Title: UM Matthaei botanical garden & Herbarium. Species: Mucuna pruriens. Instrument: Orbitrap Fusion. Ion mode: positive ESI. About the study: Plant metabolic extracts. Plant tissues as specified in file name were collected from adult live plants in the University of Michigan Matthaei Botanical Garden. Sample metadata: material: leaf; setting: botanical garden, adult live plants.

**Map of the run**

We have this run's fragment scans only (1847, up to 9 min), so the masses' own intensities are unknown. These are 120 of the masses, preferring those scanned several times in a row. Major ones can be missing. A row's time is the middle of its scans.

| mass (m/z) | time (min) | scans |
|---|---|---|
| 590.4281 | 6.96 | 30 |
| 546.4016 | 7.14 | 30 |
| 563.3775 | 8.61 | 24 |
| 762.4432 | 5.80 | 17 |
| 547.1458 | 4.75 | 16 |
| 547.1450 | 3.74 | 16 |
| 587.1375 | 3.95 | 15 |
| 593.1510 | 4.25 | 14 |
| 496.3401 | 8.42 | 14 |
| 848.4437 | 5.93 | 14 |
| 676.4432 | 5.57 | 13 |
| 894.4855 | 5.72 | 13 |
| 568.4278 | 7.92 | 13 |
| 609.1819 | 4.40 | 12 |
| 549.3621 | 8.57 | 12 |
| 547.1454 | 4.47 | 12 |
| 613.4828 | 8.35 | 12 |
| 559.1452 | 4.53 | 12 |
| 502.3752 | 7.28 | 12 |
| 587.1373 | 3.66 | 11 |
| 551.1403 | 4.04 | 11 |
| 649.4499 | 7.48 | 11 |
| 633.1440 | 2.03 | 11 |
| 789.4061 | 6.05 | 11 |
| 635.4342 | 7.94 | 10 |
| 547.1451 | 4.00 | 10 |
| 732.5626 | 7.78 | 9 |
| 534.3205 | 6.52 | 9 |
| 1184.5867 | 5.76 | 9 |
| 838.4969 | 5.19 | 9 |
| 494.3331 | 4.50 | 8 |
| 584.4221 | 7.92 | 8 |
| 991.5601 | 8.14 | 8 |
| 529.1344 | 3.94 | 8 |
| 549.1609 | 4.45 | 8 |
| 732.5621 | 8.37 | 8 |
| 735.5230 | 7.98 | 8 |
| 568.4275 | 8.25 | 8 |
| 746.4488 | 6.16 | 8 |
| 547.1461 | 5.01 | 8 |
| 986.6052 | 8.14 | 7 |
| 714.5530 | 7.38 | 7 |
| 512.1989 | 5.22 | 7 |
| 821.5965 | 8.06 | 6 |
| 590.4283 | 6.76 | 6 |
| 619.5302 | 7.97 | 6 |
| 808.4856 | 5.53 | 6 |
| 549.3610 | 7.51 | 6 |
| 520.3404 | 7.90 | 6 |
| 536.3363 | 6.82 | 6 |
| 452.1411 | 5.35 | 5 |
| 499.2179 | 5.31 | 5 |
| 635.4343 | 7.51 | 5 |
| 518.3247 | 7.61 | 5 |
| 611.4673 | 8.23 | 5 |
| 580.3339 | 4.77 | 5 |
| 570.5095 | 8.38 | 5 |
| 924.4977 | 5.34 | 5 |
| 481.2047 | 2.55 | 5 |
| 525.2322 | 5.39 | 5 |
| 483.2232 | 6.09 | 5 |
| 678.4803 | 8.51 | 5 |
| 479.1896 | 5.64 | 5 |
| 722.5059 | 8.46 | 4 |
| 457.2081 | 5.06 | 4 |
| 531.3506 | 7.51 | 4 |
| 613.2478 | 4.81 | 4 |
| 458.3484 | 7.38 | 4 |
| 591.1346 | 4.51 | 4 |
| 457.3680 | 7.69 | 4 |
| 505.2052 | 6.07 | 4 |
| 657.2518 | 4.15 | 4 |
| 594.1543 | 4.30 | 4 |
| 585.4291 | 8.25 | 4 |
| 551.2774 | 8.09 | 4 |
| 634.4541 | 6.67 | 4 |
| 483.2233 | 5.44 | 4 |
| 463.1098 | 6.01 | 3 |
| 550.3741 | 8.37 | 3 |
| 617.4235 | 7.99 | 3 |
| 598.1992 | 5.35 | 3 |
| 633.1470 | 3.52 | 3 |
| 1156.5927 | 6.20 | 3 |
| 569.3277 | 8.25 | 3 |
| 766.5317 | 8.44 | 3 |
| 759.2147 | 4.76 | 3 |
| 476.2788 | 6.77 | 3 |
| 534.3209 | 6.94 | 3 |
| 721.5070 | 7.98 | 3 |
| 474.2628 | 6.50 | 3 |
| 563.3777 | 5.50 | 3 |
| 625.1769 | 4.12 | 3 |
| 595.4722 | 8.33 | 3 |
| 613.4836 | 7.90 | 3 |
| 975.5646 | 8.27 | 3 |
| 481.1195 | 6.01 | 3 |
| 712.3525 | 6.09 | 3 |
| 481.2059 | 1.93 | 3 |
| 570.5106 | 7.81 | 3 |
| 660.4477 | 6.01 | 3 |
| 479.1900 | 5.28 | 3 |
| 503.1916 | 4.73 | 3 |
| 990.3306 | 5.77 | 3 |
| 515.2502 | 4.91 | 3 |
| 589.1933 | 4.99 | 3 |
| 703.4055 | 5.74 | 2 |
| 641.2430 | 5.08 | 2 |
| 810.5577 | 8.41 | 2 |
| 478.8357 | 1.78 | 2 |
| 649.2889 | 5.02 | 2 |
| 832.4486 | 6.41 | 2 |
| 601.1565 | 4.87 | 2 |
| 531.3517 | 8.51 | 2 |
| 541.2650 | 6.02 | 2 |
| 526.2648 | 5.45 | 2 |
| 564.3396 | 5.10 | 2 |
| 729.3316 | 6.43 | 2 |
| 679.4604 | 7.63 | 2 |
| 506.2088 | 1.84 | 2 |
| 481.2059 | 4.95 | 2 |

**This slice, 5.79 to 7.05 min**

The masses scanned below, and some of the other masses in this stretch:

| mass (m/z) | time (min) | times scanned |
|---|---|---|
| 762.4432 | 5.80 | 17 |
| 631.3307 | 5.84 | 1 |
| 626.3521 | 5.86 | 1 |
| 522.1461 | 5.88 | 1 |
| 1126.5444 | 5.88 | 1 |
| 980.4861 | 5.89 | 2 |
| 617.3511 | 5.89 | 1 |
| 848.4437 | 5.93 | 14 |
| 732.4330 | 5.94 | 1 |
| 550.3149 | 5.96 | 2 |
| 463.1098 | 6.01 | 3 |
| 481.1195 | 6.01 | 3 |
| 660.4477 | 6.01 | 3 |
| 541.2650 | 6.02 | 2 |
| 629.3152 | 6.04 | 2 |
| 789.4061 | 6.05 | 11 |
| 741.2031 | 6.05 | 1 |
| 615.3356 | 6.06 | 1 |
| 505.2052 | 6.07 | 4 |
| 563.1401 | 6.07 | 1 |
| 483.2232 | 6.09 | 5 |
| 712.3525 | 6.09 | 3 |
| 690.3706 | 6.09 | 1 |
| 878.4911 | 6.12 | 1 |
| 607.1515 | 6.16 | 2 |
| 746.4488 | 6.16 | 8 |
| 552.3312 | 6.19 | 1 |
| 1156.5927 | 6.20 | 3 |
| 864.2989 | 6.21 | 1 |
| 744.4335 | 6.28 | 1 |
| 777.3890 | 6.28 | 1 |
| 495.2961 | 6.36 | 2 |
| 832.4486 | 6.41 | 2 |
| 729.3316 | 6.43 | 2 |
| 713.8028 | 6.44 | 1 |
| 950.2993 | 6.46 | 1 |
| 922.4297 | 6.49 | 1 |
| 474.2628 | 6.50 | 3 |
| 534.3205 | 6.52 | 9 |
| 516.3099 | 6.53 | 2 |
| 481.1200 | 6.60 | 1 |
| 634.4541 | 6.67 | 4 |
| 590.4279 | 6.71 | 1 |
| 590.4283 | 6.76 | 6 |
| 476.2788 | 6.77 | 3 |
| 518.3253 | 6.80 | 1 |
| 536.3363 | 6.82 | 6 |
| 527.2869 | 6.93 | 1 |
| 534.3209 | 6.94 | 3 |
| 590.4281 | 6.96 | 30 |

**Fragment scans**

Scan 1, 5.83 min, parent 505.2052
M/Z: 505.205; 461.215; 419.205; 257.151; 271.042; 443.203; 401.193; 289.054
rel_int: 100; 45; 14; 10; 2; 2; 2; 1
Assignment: Likely formula C24H34O10 ([M+Na]+, ion C24H34NaO10+). Estimated probability 0.97.
Fragment ions: 257.151 C15H22NaO2+; 271.042 C9H12NaO8+; 419.205 C21H32NaO7+; 443.203 C23H32NaO7+; 461.215 C23H34NaO8+; 505.205 C24H34NaO10+ (precursor)

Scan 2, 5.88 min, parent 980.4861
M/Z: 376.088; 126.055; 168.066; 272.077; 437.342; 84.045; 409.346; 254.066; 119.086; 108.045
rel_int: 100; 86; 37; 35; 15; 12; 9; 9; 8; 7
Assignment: Ion formula probably C49H74NO19+. Estimated probability 0.78.
Fragment ions: 84.045 C4H6NO+; 108.045 C6H6NO+; 119.086 C9H11+; 126.055 C6H8NO2+; 168.066 C8H10NO3+; 254.066 C11H12NO6+; 272.077 C11H14NO7+; 376.088 C14H18NO11+; 409.346 C29H45O+; 437.342 C30H45O2+

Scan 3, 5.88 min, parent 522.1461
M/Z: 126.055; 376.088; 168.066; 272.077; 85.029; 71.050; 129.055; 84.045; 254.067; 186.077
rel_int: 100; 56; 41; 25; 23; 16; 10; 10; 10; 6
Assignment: Level 4: C20H28NO15+.
Fragment ions: 71.050 C4H7O+; 84.045 C4H6NO+; 85.029 C4H5O2+; 126.055 C6H8NO2+; 129.055 C6H9O3+; 168.066 C8H10NO3+; 186.077 C8H12NO4+; 254.067 C11H12NO6+; 272.077 C11H14NO7+; 376.088 C14H18NO11+

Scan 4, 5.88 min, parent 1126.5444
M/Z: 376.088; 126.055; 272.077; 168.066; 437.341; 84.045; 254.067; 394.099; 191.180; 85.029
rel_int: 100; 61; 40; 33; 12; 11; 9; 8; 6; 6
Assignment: Ion formula probably C54H86NaO23+. What was isolated is the M+1 isotope of that ion.

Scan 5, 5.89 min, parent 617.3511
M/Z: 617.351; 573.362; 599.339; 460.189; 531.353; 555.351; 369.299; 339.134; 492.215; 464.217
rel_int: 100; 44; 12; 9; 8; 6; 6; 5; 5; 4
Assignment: Likely formula C29H54O12 ([M+Na]+, ion C29H54NaO12+). Estimated probability 0.72.
Fragment ions: 555.351 C28H52NaO9+; 573.362 C28H54NaO10+; 599.339 C29H52NaO11+; 617.351 C29H54NaO12+ (precursor)

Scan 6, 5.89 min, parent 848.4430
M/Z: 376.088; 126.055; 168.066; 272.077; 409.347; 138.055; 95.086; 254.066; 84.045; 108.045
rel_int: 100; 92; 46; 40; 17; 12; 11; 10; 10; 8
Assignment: Likely formula C44H65NO15 ([M+H]+, ion C44H66NO15+). Estimated probability 0.83.
Fragment ions: 84.045 C4H6NO+; 95.086 C7H11+; 108.045 C6H6NO+; 126.055 C6H8NO2+; 138.055 C7H8NO2+; 168.066 C8H10NO3+; 254.066 C11H12NO6+; 272.077 C11H14NO7+; 376.088 C14H18NO11+; 409.347 C29H45O+

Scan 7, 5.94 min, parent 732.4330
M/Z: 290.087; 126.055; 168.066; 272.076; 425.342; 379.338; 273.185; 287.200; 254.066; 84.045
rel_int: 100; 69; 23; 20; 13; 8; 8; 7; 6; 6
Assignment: Candidate ion formulas, none certain: C40H62NO11+ 0.59. If C40H62NO11+: fragments: 425.342 C29H45O2+, 290.087 C11H16NO8+, 287.200 C19H27O2+, 273.185 C18H25O2+, 272.076 C11H14NO7+, 254.066 C11H12NO6+, 168.066 C8H10NO3+, 126.055 C6H8NO2+, 84.045 C4H6NO+. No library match.

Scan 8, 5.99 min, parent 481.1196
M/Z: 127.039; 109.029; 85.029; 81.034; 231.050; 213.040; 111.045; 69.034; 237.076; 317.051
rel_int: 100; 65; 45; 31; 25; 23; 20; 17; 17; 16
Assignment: Ion formula probably C18H25O15+. Estimated probability 0.78.
Fragment ions: 69.034 C4H5O+; 81.034 C5H5O+; 85.029 C4H5O2+; 109.029 C6H5O2+; 111.045 C6H7O2+; 127.039 C6H7O3+; 213.040 C9H9O6+; 231.050 C9H11O7+; 237.076 C12H13O5+; 317.051 C12H13O10+

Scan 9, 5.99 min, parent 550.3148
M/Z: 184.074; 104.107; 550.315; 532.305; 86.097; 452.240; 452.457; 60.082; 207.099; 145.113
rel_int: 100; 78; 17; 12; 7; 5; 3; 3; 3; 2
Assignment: The ion is C26H49NO9P+. Estimated probability 0.93.
Fragment ions: 86.097 C5H12N+; 104.107 C5H14NO+; 184.074 C5H15NO4P+; 452.240 C20H39NO8P+; 532.305 C26H47NO8P+; 550.315 C26H49NO9P+ (precursor)

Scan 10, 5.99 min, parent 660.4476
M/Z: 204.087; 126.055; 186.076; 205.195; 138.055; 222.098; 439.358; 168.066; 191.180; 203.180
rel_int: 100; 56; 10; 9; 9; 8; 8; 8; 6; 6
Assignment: Likely formula C38H61NO8 ([M+H]+, ion C38H62NO8+). Estimated probability 0.90.
Fragment ions: 126.055 C6H8NO2+; 138.055 C7H8NO2+; 168.066 C8H10NO3+; 186.076 C8H12NO4+; 191.180 C14H23+; 203.180 C15H23+; 204.087 C8H14NO5+; 205.195 C15H25+; 222.098 C8H16NO6+; 439.358 C30H47O2+
Structure candidates for C38H61NO8 [M+H]+, most likely first: Aridanin, CC(=O)NC1C(OC2CCC3(C)C(CCC4(C)C3CC=C3C5CC(C)(C)CCC5(C(=O)O)CCC34C)C2(C)C)OC(CO)C(O)C1O (18%); CC(=O)NC1C(OC2CCC3(C)C(CCC4(C)C3CC=C3C5C(C)C(C)CCC5(C(=O)O)CCC34C)C2(C)C)OC(CO)C(O)C1O (15%); not listed (67%)

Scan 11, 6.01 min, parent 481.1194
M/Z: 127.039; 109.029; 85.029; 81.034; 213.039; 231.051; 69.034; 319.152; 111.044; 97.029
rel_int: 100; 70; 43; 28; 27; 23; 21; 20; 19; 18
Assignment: Ion formula probably C18H25O15+. Estimated probability 0.78.
Fragment ions: 69.034 C4H5O+; 81.034 C5H5O+; 85.029 C4H5O2+; 97.029 C5H5O2+; 109.029 C6H5O2+; 111.044 C6H7O2+; 127.039 C6H7O3+; 213.039 C9H9O6+; 231.051 C9H11O7+

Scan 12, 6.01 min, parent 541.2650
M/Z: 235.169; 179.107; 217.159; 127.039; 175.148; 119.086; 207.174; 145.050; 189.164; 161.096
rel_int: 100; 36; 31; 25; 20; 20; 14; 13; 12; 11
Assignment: The ion is C27H41O11+. Estimated probability 1.00.
Fragment ions: 119.086 C9H11+; 127.039 C6H7O3+; 145.050 C6H9O4+; 161.096 C11H13O+; 175.148 C13H19+; 179.107 C11H15O2+; 189.164 C14H21+; 207.174 C14H23O+; 217.159 C15H21O+; 235.169 C15H23O2+

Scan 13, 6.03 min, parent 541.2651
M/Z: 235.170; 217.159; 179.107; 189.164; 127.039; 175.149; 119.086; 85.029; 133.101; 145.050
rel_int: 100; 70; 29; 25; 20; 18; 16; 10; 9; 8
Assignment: The ion is C27H41O11+. Estimated probability 1.00.
Fragment ions: 85.029 C4H5O2+; 119.086 C9H11+; 127.039 C6H7O3+; 133.101 C10H13+; 145.050 C6H9O4+; 175.149 C13H19+; 179.107 C11H15O2+; 189.164 C14H21+; 217.159 C15H21O+; 235.170 C15H23O2+

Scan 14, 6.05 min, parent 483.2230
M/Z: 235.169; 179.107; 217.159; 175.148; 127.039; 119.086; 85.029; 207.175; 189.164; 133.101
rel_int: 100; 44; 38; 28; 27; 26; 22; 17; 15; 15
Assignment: This mass peaks at the same time as that of scan 1, and the two masses fit one molecule, C24H34O10, as [M+Na]+ there and [M+H]+ here. The ion is then C24H35O10+.
Fragment ions: 85.029 C4H5O2+; 119.086 C9H11+; 127.039 C6H7O3+; 133.101 C10H13+; 175.148 C13H19+; 179.107 C11H15O2+; 189.164 C14H21+; 207.175 C14H23O+; 217.159 C15H21O+; 235.169 C15H23O2+

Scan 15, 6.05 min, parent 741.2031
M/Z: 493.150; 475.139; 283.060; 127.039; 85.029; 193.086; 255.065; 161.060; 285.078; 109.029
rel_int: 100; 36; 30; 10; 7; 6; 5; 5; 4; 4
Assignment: Likely formula C36H36O17 ([M+H]+, ion C36H37O17+). Estimated probability 0.99.
Fragment ions: 85.029 C4H5O2+; 109.029 C6H5O2+; 127.039 C6H7O3+; 161.060 C10H9O2+; 193.086 C11H13O3+; 255.065 C15H11O4+; 283.060 C16H11O5+; 475.139 C27H23O8+; 493.150 C27H25O9+

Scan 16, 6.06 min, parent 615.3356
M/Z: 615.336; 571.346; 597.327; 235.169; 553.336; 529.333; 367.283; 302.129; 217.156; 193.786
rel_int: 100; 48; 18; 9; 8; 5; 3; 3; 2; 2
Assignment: Likely formula C29H52O12 ([M+Na]+, ion C29H52NaO12+). Estimated probability 0.85.
Fragment ions: 217.156 C13H22NaO+; 235.169 C15H23O2+; 367.283 C20H40NaO4+; 553.336 C28H50NaO9+; 571.346 C28H52NaO10+; 597.327 C29H50NaO11+; 615.336 C29H52NaO12+ (precursor)

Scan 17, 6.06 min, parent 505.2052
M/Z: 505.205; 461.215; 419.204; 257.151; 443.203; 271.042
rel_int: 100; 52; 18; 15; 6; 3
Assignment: Likely formula C24H34O10 ([M+Na]+, ion C24H34NaO10+). Estimated probability 0.97.
Fragment ions: 257.151 C15H22NaO2+; 271.042 C9H12NaO8+; 419.204 C21H32NaO7+; 461.215 C23H34NaO8+; 505.205 C24H34NaO10+ (precursor)

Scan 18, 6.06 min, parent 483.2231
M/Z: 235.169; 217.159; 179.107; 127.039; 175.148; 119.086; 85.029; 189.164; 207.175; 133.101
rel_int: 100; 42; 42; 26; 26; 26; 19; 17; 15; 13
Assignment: This mass peaks at the same time as that of scan 1, and together they fit one molecule, C24H34O10, as [M+Na]+ there and [M+H]+ here. The ion is then C24H35O10+.
Fragment ions: 85.029 C4H5O2+; 119.086 C9H11+; 127.039 C6H7O3+; 133.101 C10H13+; 175.148 C13H19+; 179.107 C11H15O2+; 189.164 C14H21+; 207.175 C14H23O+; 217.159 C15H21O+; 235.169 C15H23O2+

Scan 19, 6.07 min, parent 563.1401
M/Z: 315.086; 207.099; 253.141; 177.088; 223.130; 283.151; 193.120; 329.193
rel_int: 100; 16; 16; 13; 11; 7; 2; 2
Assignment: Likely formula C26H26O14 ([M+H]+, ion C26H27O14+). Estimated probability 0.78.
Fragment ions: 315.086 C17H15O6+

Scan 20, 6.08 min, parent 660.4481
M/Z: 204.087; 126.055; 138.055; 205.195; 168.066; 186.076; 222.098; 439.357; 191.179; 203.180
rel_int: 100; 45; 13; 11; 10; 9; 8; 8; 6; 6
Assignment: Likely formula C38H61NO8 ([M+H]+, ion C38H62NO8+). Estimated probability 0.90.
Fragment ions: 126.055 C6H8NO2+; 138.055 C7H8NO2+; 168.066 C8H10NO3+; 186.076 C8H12NO4+; 191.179 C14H23+; 203.180 C15H23+; 204.087 C8H14NO5+; 205.195 C15H25+; 222.098 C8H16NO6+; 439.357 C30H47O2+
Structure candidates for C38H61NO8 [M+H]+, most likely first: Aridanin, CC(=O)NC1C(OC2CCC3(C)C(CCC4(C)C3CC=C3C5CC(C)(C)CCC5(C(=O)O)CCC34C)C2(C)C)OC(CO)C(O)C1O (18%); CC(=O)NC1C(OC2CCC3(C)C(CCC4(C)C3CC=C3C5C(C)C(C)CCC5(C(=O)O)CCC34C)C2(C)C)OC(CO)C(O)C1O (15%); not listed (67%)

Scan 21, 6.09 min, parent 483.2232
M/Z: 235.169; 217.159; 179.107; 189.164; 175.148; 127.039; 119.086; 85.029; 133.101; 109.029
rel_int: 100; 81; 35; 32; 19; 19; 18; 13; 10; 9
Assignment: This mass peaks at the same time as that of scan 1, and the two masses fit one molecule, C24H34O10, as [M+Na]+ there and [M+H]+ here. So this ion is probably C24H35O10+.
Fragment ions: 85.029 C4H5O2+; 109.029 C6H5O2+; 119.086 C9H11+; 127.039 C6H7O3+; 133.101 C10H13+; 175.148 C13H19+; 179.107 C11H15O2+; 189.164 C14H21+; 217.159 C15H21O+; 235.169 C15H23O2+

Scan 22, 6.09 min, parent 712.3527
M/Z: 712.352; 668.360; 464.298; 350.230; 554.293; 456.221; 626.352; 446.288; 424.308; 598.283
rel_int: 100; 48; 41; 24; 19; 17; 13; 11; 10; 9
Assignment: Neutral losses: C3H2O3 to 626.352. Candidate ion formulas, none certain: C33H55NNaO14+ 0.08. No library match.

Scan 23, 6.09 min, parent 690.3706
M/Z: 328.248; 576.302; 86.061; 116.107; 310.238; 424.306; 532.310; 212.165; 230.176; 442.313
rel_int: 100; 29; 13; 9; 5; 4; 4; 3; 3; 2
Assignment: Ion formula probably C33H56NO14+. A better scan would help confirm this. Estimated probability 0.61.
Fragment ions: 310.238 C18H32NO3+; 328.248 C18H34NO4+; 424.306 C24H42NO5+; 576.302 C27H46NO12+

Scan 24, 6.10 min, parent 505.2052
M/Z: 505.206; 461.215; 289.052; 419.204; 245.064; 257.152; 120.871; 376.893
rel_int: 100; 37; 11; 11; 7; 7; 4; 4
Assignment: Likely formula C24H34O10 ([M+Na]+, ion C24H34NaO10+). Estimated probability 0.98.
Fragment ions: 245.064 C8H14NaO7+; 257.152 C15H22NaO2+; 289.052 C9H14NaO9+; 419.204 C21H32NaO7+; 461.215 C23H34NaO8+; 505.206 C24H34NaO10+ (precursor)

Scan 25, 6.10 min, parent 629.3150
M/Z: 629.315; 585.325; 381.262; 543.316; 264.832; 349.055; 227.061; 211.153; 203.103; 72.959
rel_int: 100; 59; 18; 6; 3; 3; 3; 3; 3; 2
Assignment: Neutral losses: CO2 to 585.325, C3H2O3 to 543.316. Formula: undetermined. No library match.

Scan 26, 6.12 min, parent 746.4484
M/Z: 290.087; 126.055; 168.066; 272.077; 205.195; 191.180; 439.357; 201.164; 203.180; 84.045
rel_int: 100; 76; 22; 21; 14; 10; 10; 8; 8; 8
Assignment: Candidate ion formulas, none certain: C41H64NO11+ 0.65. If C41H64NO11+: fragments: 439.357 C30H47O2+, 290.087 C11H16NO8+, 272.077 C11H14NO7+, 205.195 C15H25+, 203.180 C15H23+, 201.164 C15H21+, 191.180 C14H23+, 168.066 C8H10NO3+, 126.055 C6H8NO2+, 84.045 C4H6NO+. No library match.

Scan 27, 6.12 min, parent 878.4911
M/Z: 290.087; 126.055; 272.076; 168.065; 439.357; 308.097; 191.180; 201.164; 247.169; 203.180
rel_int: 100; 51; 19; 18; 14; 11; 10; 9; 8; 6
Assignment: Ion formula probably C46H72NO15+. Estimated probability 0.68.
Fragment ions: 126.055 C6H8NO2+; 168.065 C8H10NO3+; 191.180 C14H23+; 201.164 C15H21+; 203.180 C15H23+; 247.169 C16H23O2+; 290.087 C11H16NO8+; 439.357 C30H47O2+

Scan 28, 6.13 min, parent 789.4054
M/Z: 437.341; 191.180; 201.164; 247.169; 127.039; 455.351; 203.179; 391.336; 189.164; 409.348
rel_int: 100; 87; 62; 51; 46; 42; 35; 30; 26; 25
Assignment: Ion formula probably C42H61O14+. Estimated probability 0.56.
Fragment ions: 127.039 C6H7O3+; 189.164 C14H21+; 191.180 C14H23+; 201.164 C15H21+; 203.179 C15H23+; 247.169 C16H23O2+; 391.336 C29H43+; 409.348 C29H45O+; 437.341 C30H45O2+; 455.351 C30H47O3+

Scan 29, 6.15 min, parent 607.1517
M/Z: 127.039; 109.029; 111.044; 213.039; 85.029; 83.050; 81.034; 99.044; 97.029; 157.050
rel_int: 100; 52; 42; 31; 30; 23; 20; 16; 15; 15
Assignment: Ion formula probably C24H31O18+. Estimated probability 0.80.
Fragment ions: 81.034 C5H5O+; 83.050 C5H7O+; 85.029 C4H5O2+; 97.029 C5H5O2+; 99.044 C5H7O2+; 109.029 C6H5O2+; 111.044 C6H7O2+; 127.039 C6H7O3+; 157.050 C7H9O4+; 213.039 C9H9O6+

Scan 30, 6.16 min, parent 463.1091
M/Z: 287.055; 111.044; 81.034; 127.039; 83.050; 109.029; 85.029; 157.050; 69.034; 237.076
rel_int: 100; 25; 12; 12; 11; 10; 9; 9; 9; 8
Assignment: Ion formula probably C18H23O14+. Another ion of the same compound would help confirm this. Estimated probability 0.74.
Fragment ions: 69.034 C4H5O+; 81.034 C5H5O+; 83.050 C5H7O+; 85.029 C4H5O2+; 109.029 C6H5O2+; 111.044 C6H7O2+; 127.039 C6H7O3+; 157.050 C7H9O4+; 237.076 C12H13O5+; 287.055 C15H11O6+

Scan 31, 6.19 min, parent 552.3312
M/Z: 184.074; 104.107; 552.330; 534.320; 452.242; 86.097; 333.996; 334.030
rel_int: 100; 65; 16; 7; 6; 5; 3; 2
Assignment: Tentatively the lipid LPC 18:2;O2 (C26H50NO9P, [M+H]+). Estimated probability 0.91.
Fragment ions: 86.097 C5H12N+; 104.107 C5H14NO+; 184.074 C5H15NO4P+; 452.242 C20H39NO8P+; 534.320 C26H49NO8P+; 552.330 C26H51NO9P+ (precursor)

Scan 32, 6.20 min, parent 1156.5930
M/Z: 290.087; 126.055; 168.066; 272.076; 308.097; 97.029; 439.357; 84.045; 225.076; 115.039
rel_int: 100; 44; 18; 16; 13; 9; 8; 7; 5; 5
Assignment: Ion formula probably C57H90NO23+. Another ion of the same compound would help confirm this. Estimated probability 0.69.
Fragment ions: 84.045 C4H6NO+; 97.029 C5H5O2+; 115.039 C5H7O3+; 126.055 C6H8NO2+; 168.066 C8H10NO3+; 225.076 C11H13O5+; 272.076 C11H14NO7+; 290.087 C11H16NO8+; 308.097 C11H18NO9+; 439.357 C30H47O2+

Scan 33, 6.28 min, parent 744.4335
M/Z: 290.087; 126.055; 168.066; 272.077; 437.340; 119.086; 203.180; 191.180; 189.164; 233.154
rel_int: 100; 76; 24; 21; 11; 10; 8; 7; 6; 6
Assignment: By mass alone: 168.066 C8H10NO3+, 126.055 C6H8NO2+, 119.086 C9H11+. Candidate ion formulas, none certain: C41H62NO11+ 0.35. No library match.

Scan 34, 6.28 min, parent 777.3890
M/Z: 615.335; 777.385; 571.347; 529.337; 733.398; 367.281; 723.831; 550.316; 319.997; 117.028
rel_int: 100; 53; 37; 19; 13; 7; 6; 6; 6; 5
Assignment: Neutral losses: CO2 to 733.398, C6H10O5 to 615.335. Formula: undetermined. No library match.

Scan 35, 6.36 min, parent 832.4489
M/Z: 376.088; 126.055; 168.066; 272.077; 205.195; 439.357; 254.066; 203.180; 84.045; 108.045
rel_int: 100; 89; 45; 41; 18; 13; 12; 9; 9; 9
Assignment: Likely formula C44H65NO14 ([M+H]+, ion C44H66NO14+). Estimated probability 0.89.
Fragment ions: 84.045 C4H6NO+; 108.045 C6H6NO+; 126.055 C6H8NO2+; 168.066 C8H10NO3+; 203.180 C15H23+; 205.195 C15H25+; 254.066 C11H12NO6+; 272.077 C11H14NO7+; 376.088 C14H18NO11+; 439.357 C30H47O2+

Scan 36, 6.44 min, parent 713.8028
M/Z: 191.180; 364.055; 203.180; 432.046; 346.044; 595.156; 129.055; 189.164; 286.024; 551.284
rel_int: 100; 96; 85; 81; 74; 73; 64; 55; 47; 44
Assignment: By mass alone: 129.055 C6H9O3+. Formula: undetermined. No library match.

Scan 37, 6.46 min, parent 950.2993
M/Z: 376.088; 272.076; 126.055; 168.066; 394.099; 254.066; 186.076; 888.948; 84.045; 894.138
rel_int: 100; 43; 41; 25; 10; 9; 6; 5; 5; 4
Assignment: Ion formula probably C36H56NO28+. Estimated probability 0.75.
Fragment ions: 84.045 C4H6NO+; 126.055 C6H8NO2+; 168.066 C8H10NO3+; 186.076 C8H12NO4+; 254.066 C11H12NO6+; 272.076 C11H14NO7+; 376.088 C14H18NO11+; 394.099 C14H20NO12+

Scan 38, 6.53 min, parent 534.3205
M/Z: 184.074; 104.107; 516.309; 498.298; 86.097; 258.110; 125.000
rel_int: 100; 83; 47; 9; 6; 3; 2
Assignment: Probably PC 18:2, C26H48NO8P, as [M+H]+. Estimated probability 0.88.
Fragment ions: 86.097 C5H12N+; 104.107 C5H14NO+; 184.074 C5H15NO4P+; 498.298 C26H45NO6P+; 516.309 C26H47NO7P+

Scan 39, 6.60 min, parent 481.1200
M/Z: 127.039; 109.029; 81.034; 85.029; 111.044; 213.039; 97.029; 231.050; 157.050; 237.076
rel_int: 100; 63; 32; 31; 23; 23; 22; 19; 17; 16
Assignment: Ion formula probably C18H25O15+. Estimated probability 0.78.
Fragment ions: 81.034 C5H5O+; 85.029 C4H5O2+; 97.029 C5H5O2+; 109.029 C6H5O2+; 111.044 C6H7O2+; 127.039 C6H7O3+; 157.050 C7H9O4+; 213.039 C9H9O6+; 231.050 C9H11O7+; 237.076 C12H13O5+

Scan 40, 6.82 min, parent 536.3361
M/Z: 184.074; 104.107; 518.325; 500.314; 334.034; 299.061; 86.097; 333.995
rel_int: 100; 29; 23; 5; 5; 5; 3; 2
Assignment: Tentatively the lipid LPC 18:2;O (C26H50NO8P, [M+H]+). Estimated probability 0.93.
Fragment ions: 104.107 C5H14NO+; 184.074 C5H15NO4P+; 500.314 C26H47NO6P+; 518.325 C26H49NO7P+

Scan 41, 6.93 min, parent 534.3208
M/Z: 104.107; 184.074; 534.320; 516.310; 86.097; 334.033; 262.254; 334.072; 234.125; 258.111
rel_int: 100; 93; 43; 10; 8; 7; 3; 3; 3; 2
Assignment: Probably PC 18:2, C26H48NO8P, as [M+H]+. Estimated probability 0.88.
Fragment ions: 86.097 C5H12N+; 104.107 C5H14NO+; 184.074 C5H15NO4P+; 516.310 C26H47NO7P+; 534.320 C26H49NO8P+ (precursor)

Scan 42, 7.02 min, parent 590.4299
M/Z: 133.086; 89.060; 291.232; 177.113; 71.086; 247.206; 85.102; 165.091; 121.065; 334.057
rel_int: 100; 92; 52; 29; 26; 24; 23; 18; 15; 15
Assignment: [M+NH4]+ of C31H56O9; a weak lead is CCCCCCCCCc1ccc(OCCOCCOCCOCCOCCOCCOCCOCCO)cc1 or something close to it. Estimated probability 0.52.
Fragment ions: 71.086 C5H11+; 85.102 C6H13+; 121.065 C8H9O+; 165.091 C10H13O2+; 247.206 C17H27O+; 291.232 C19H31O2+
Structure candidates for C31H56O9 [M+NH4]+, most likely first: CCCCCCCCCc1ccc(OCCOCCOCCOCCOCCOCCOCCOCCO)cc1 (42%); CCCCCCC(C)(C)c1ccc(OCCOCCOCCOCCOCCOCCOCCOCCO)cc1 (7%); CCC(C)CCC(CC)c1ccc(OCCOCCOCCOCCOCCOCCOCCOCCO)cc1 (3%); not listed (48%)

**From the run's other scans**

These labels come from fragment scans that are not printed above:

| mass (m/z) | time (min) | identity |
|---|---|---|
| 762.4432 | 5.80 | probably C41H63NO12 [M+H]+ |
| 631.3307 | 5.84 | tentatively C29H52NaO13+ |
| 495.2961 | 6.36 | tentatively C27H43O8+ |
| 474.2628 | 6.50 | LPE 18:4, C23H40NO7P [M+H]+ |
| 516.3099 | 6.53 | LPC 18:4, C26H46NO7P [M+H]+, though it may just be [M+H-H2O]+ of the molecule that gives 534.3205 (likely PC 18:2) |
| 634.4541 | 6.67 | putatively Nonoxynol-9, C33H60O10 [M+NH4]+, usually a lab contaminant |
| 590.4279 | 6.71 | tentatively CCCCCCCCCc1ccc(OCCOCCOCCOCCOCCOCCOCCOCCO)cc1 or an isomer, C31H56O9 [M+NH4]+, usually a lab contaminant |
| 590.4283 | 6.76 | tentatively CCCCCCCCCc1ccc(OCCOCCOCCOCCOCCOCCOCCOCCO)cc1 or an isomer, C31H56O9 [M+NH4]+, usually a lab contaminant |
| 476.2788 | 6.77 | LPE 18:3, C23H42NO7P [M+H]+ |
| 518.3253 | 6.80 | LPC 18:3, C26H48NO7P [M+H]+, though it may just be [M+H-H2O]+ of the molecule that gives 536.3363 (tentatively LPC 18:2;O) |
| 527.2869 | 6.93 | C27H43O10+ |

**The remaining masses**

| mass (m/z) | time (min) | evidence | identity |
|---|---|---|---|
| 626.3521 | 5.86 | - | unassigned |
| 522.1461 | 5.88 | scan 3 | C20H28NO15+ |
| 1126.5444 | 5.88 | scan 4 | perhaps an isotope peak of C54H86NaO23+ |
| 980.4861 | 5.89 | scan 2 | tentatively C49H74NO19+ |
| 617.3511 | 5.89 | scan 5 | probably C29H54O12 [M+Na]+ |
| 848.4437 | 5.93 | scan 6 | probably C44H65NO15 [M+H]+ |
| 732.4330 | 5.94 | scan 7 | unassigned |
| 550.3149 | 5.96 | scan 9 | C26H49NO9P+ |
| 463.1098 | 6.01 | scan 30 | tentatively C18H23O14+ |
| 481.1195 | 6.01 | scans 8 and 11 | tentatively C18H25O15+ |
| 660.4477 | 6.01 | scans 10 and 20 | probably C38H61NO8 [M+H]+ |
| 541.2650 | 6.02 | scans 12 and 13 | C27H41O11+ |
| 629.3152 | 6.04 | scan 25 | unassigned |
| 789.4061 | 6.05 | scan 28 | tentatively C42H61O14+ |
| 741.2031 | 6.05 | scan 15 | probably C36H36O17 [M+H]+ |
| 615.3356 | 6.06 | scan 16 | probably C29H52O12 [M+Na]+ |
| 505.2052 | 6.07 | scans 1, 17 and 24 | probably C24H34O10 [M+Na]+ |
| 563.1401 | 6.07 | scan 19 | probably C26H26O14 [M+H]+ |
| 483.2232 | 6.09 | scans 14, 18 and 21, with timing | probably [M+H]+ of the molecule that gives 505.2052 (C24H34O10) |
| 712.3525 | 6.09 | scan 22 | unassigned |
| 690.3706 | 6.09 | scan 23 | tentatively C33H56NO14+ |
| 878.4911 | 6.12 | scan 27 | tentatively C46H72NO15+ |
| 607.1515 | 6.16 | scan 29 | tentatively C24H31O18+ |
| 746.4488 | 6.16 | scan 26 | unassigned |
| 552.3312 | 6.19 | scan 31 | tentatively LPC 18:2;O2, C26H50NO9P [M+H]+ |
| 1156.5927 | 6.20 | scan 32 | tentatively C57H90NO23+ |
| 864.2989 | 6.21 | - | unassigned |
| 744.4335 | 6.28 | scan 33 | unassigned |
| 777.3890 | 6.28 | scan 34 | unassigned |
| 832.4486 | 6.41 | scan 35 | probably C44H65NO14 [M+H]+ |
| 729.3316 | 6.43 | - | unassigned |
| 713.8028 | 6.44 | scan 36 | unassigned |
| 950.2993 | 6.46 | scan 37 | tentatively C36H56NO28+ |
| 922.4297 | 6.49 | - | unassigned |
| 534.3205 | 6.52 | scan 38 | likely PC 18:2, C26H48NO8P [M+H]+ |
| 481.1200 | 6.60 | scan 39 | tentatively C18H25O15+ |
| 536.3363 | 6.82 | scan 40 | tentatively LPC 18:2;O, C26H50NO8P [M+H]+ |
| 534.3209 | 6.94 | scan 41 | likely PC 18:2, C26H48NO8P [M+H]+ |
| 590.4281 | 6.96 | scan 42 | tentatively CCCCCCCCCc1ccc(OCCOCCOCCOCCOCCOCCOCCOCCO)cc1 or an isomer, C31H56O9 [M+NH4]+, usually a lab contaminant |

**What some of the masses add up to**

- At 6.07 min, 2 masses probably come from one molecule, C24H34O10: 505.2052 [M+Na]+ and 483.2232 [M+H]+.